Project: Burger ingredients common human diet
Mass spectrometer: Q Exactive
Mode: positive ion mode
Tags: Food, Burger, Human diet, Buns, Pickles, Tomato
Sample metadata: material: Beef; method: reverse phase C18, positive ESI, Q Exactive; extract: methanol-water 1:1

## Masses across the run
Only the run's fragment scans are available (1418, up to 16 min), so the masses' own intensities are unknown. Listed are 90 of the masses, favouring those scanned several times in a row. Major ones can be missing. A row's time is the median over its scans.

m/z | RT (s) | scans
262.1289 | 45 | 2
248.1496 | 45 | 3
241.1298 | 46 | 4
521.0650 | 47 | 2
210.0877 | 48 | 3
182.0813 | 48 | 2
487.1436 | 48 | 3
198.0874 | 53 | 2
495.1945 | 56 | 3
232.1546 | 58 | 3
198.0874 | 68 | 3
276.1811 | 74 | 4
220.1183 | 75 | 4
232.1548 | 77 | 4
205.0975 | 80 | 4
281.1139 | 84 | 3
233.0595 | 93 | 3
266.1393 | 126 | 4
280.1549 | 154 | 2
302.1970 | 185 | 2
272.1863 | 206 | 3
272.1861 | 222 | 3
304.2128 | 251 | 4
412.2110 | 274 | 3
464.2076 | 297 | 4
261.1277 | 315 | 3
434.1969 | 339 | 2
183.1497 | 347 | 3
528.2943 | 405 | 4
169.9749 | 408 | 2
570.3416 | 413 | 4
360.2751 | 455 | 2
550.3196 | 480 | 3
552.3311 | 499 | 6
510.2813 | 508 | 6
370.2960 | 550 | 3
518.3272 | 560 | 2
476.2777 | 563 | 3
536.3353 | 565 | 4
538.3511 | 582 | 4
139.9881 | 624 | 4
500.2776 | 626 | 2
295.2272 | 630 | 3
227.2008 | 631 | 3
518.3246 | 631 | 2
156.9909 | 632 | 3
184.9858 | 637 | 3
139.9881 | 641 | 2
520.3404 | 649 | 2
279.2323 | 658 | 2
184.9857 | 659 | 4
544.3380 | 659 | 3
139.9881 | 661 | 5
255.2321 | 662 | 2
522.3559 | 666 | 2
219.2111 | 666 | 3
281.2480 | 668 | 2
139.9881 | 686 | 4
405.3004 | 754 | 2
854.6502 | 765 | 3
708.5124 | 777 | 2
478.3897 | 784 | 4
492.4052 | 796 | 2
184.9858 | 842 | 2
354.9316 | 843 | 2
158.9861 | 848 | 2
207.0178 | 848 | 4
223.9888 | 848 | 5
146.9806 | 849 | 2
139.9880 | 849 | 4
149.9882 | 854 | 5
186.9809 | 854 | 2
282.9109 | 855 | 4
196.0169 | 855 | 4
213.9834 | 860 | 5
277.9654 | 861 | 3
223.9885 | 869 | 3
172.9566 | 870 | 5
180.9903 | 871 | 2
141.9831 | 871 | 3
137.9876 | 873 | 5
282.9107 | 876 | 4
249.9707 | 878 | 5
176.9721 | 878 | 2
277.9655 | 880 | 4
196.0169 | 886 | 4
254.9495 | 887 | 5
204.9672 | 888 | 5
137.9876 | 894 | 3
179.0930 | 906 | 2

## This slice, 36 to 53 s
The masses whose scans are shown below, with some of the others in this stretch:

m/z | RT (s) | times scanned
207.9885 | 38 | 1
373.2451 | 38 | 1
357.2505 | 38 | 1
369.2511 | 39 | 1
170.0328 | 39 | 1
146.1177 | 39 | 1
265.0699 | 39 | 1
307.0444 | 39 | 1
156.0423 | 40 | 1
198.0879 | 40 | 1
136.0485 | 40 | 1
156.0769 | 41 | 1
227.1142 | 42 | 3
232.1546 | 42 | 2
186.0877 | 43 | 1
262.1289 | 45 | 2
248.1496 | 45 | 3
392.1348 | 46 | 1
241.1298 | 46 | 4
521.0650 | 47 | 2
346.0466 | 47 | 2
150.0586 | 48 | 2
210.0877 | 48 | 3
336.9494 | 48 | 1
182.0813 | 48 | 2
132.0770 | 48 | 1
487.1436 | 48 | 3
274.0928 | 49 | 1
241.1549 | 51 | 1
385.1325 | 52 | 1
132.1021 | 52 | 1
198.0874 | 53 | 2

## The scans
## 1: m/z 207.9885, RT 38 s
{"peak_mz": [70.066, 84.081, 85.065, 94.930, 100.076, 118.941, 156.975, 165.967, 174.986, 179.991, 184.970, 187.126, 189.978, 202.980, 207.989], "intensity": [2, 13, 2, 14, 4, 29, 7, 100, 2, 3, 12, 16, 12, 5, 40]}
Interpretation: Precursor loses H2O to 189.978.

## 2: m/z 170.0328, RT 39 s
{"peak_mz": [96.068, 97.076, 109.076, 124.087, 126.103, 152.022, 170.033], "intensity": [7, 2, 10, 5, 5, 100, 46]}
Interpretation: Likely Creatine, CN(CC(=O)O)C(=N)N (C4H9N3O2, [M+K]+). This ion alone may not settle the call.
Peak formulas, by exact mass:
152.022 = C4H7KN3O+
170.033 = C4H9KN3O2+ precursor

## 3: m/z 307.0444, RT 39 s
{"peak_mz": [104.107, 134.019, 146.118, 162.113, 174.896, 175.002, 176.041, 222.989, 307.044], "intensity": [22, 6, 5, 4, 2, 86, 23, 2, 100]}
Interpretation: Precursor loses C5H8O4 to 175.002. By mass alone: 104.107 C5H14NO+.

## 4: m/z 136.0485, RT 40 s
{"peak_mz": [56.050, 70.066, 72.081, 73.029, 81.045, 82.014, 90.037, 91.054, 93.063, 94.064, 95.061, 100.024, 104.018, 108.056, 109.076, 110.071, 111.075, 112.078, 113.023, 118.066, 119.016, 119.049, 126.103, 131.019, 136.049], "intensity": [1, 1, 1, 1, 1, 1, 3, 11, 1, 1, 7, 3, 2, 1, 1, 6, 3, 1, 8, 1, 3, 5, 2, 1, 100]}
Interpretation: By mass alone: 108.056 C5H6N3+, 81.045 C4H5N2+, 73.029 C3H5O2+, 56.050 C3H6N+.

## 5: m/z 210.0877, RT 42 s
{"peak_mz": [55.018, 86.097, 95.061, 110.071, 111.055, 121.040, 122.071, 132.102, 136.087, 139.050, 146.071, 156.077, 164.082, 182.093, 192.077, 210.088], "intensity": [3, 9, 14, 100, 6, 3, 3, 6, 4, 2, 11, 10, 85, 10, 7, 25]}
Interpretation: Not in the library, but it fragments like a known compound (CCC(=O)NC(Cc1c[nH]cn1)C(=O)O) offset by -2.0157 = -H2. Ion C9H12N3O3+, neutral C9H11N3O3. Suggests two fewer hydrogens (one more ring or double bond). The link is tentative.
Peak formulas, by exact mass:
55.018 = C3H3O+
95.061 = C5H7N2+
110.071 = C5H8N3+
156.077 = C6H10N3O2+
164.082 = C8H10N3O+
192.077 = C9H10N3O2+
210.088 = C9H12N3O3+ precursor

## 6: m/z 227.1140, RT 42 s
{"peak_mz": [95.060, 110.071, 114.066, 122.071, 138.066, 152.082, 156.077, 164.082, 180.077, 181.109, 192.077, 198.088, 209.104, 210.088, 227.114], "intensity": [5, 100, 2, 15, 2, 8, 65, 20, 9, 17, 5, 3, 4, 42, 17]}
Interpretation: Putatively Carnosine (C9H14N4O3, [M+H]+): NCCC(=O)NC(Cc1c[nH]cn1)C(=O)O.
Peak formulas, by exact mass:
95.060 = C5H7N2+
110.071 = C5H8N3+ histidine immonium
122.071 = C6H8N3+
138.066 = C6H8N3O+
152.082 = C7H10N3O+
156.077 = C6H10N3O2+ (*NC(Cc1c[nH]cn1)C(=O)O)
164.082 = C8H10N3O+
180.077 = C8H10N3O2+
181.109 = C8H13N4O+
192.077 = C9H10N3O2+
198.088 = C8H12N3O3+
209.104 = C9H13N4O2+
210.088 = C9H12N3O3+
227.114 = C9H15N4O3+ precursor

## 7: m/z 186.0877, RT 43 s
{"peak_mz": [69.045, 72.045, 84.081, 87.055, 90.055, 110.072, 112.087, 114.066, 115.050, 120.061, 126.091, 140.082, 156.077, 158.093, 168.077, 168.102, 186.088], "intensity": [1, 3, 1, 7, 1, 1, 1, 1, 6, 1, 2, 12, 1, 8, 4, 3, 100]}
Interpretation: Composition C7H12N3O3+; not identified further.
Peak formulas, by exact mass:
69.045 = C3H5N2+
72.045 = C3H6NO+
84.081 = C5H10N+
87.055 = C3H7N2O+
90.055 = C3H8NO2+
110.072 = C5H8N3+
112.087 = C5H10N3+
114.066 = C4H8N3O+
115.050 = C4H7N2O2+
140.082 = C6H10N3O+
156.077 = C6H10N3O2+
158.093 = C6H12N3O2+
168.077 = C7H10N3O2+
186.088 = C7H12N3O3+ precursor

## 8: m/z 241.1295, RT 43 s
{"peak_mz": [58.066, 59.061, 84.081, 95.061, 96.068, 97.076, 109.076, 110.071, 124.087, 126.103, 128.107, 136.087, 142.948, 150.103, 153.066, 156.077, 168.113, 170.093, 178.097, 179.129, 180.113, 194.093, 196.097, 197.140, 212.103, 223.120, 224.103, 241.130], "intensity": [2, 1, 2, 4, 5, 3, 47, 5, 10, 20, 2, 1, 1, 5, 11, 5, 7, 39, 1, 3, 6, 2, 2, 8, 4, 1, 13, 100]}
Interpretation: Putatively Anserine (C10H16N4O3, [M+H]+): OC(=O)C(Cc1cncn1C)NC(=O)CCN.
Peak formulas, by exact mass:
58.066 = C3H8N+
59.061 = C2H7N2+
95.061 = C5H7N2+ (*Cc1cncn1C)
97.076 = C5H9N2+ (*Cc1cncn1C)
109.076 = C6H9N2+
110.071 = C5H8N3+ histidine immonium
124.087 = C6H10N3+
126.103 = C6H12N3+
136.087 = C7H10N3+
150.103 = C8H12N3+
153.066 = C7H9N2O2+ (*C(Cc1cncn1C)C(=O)O)
168.113 = C8H14N3O+
170.093 = C7H12N3O2+ (*NC(Cc1cncn1C)C(=O)O)
179.129 = C9H15N4+
180.113 = C9H14N3O+
194.093 = C9H12N3O2+
197.140 = C9H17N4O+
212.103 = C9H14N3O3+
223.120 = C10H15N4O2+
224.103 = C10H14N3O3+
241.130 = C10H17N4O3+ precursor

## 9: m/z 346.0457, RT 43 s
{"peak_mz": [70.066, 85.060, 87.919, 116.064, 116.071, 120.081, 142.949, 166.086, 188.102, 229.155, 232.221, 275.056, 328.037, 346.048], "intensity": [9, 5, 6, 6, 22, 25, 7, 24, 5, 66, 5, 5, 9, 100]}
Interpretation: By mass alone: 120.081 C8H10N+, 116.071 C5H10NO2+, 70.066 C4H8N+.

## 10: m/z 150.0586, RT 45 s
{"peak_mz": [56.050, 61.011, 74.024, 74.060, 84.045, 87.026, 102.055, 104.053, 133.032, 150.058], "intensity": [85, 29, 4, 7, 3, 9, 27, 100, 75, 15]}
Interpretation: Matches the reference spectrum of Methionine. Formula C5H11NO2S, ion [M+H]+, structure CSCCC(N)C(=O)O.
Peak formulas, by exact mass:
56.050 = C3H6N+
61.011 = C2H5S+
74.024 = C2H4NO2+
74.060 = C3H8NO+
84.045 = C4H6NO+
87.026 = C4H7S+
102.055 = C4H8NO2+
104.053 = C4H10NS+
133.032 = C5H9O2S+
150.058 = C5H12NO2S+ precursor

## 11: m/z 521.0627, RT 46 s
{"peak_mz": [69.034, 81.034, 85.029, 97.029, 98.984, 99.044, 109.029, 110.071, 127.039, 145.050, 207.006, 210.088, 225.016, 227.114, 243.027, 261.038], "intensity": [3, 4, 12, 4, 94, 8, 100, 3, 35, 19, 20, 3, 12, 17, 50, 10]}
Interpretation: By mass alone: 145.050 C6H9O4+, 127.039 C6H7O3+, 109.029 C6H5O2+, 99.044 C5H7O2+, 85.029 C4H5O2+.

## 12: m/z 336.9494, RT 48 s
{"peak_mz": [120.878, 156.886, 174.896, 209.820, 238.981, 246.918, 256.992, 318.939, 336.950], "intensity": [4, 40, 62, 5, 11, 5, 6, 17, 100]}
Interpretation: Reads as inorganic or metal-containing ion.

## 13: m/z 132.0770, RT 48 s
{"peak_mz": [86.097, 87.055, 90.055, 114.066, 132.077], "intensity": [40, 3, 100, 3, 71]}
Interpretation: Likely Creatine, CN(CC(=O)O)C(=N)N (C4H9N3O2, [M+H]+).
Peak formulas, by exact mass:
90.055 = C3H8NO2+
132.077 = C4H10N3O2+ precursor
Ranked candidates for C4H9N3O2 [M+H]+:
0.89 Creatine, CN(CC(=O)O)C(=N)N
0.11 something else

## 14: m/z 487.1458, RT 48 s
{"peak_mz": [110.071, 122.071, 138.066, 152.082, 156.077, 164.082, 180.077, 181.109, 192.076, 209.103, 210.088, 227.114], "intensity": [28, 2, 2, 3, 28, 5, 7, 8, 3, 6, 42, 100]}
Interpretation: By mass alone: 156.077 C6H10N3O2+, 110.071 C5H8N3+.

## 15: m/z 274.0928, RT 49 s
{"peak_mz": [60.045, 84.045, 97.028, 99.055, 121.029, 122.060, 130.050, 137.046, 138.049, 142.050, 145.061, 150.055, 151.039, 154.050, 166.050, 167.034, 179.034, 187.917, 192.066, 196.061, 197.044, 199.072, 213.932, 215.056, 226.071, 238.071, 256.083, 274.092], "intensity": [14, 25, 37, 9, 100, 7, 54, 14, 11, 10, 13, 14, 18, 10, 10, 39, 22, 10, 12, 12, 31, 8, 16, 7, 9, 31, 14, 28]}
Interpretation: Composition C11H16NO7+; not identified further.
Peak formulas, by exact mass:
60.045 = C2H6NO+
84.045 = C4H6NO+
97.028 = C5H5O2+
121.029 = C7H5O2+
122.060 = C7H8NO+
130.050 = C5H8NO3+
142.050 = C6H8NO3+
150.055 = C8H8NO2+
151.039 = C8H7O3+
154.050 = C7H8NO3+
166.050 = C8H8NO3+
167.034 = C8H7O4+
179.034 = C9H7O4+
192.066 = C10H10NO3+
196.061 = C9H10NO4+
197.044 = C9H9O5+
215.056 = C9H11O6+
226.071 = C10H12NO5+
238.071 = C11H12NO5+
256.083 = C11H14NO6+
274.092 = C11H16NO7+ precursor

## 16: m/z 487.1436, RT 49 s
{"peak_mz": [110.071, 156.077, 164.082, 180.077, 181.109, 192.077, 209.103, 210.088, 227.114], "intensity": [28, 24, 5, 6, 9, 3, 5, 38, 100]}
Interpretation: By mass alone: 156.077 C6H10N3O2+, 110.071 C5H8N3+.

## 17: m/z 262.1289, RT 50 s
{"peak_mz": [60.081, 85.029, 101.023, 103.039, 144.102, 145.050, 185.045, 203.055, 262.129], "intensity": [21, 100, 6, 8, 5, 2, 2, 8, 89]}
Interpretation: C11H19NO6, seen as [M+H]+: CAR 4:1;O2.
Peak formulas, by exact mass:
60.081 = C3H10N+
85.029 = C4H5O2+
101.023 = C4H5O3+
103.039 = C4H7O3+
144.102 = C7H14NO2+
185.045 = C8H9O5+
203.055 = C8H11O6+
262.129 = C11H20NO6+ precursor

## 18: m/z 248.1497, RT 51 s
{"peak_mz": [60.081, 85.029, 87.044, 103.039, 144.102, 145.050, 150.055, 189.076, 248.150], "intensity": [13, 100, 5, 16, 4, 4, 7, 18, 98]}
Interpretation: Lipid CAR 4:0;O (C11H21NO5, [M+H]+), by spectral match.
Peak formulas, by exact mass:
60.081 = C3H10N+
85.029 = C4H5O2+
103.039 = C4H7O3+
144.102 = C7H14NO2+
189.076 = C8H13O5+
248.150 = C11H22NO5+ precursor

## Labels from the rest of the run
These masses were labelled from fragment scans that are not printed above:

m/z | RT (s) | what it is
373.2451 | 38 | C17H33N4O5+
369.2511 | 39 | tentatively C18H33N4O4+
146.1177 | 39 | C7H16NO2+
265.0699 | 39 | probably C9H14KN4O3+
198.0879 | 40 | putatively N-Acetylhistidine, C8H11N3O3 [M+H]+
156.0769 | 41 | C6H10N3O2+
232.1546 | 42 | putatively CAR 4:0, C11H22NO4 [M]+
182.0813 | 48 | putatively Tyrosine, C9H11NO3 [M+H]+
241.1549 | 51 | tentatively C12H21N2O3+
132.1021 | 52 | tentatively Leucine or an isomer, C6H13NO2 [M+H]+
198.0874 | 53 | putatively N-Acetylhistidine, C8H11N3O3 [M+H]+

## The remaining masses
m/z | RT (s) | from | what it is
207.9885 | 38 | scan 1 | unknown
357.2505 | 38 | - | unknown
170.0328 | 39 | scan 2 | likely Creatine, C4H9N3O2 [M+K]+
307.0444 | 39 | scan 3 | unknown
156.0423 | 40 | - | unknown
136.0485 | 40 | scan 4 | unknown
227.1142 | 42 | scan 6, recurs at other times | putatively Carnosine, C9H14N4O3 [M+H]+ (perhaps background, or a peak's tail)
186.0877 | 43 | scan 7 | C7H12N3O3+
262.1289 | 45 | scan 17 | putatively CAR 4:1;O2, C11H19NO6 [M+H]+
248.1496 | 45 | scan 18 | putatively CAR 4:0;O, C11H21NO5 [M+H]+
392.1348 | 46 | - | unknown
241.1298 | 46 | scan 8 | putatively Anserine, C10H16N4O3 [M+H]+
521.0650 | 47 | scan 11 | unknown
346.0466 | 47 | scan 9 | unknown
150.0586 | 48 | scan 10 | putatively Methionine, C5H11NO2S [M+H]+
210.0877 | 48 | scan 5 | C9H12N3O3+
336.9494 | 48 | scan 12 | probably an inorganic or metal-containing ion
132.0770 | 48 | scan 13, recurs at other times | likely Creatine, C4H9N3O2 [M+H]+ (perhaps background, or a peak's tail)
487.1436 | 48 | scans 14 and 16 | unknown
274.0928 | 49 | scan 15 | C11H16NO7+
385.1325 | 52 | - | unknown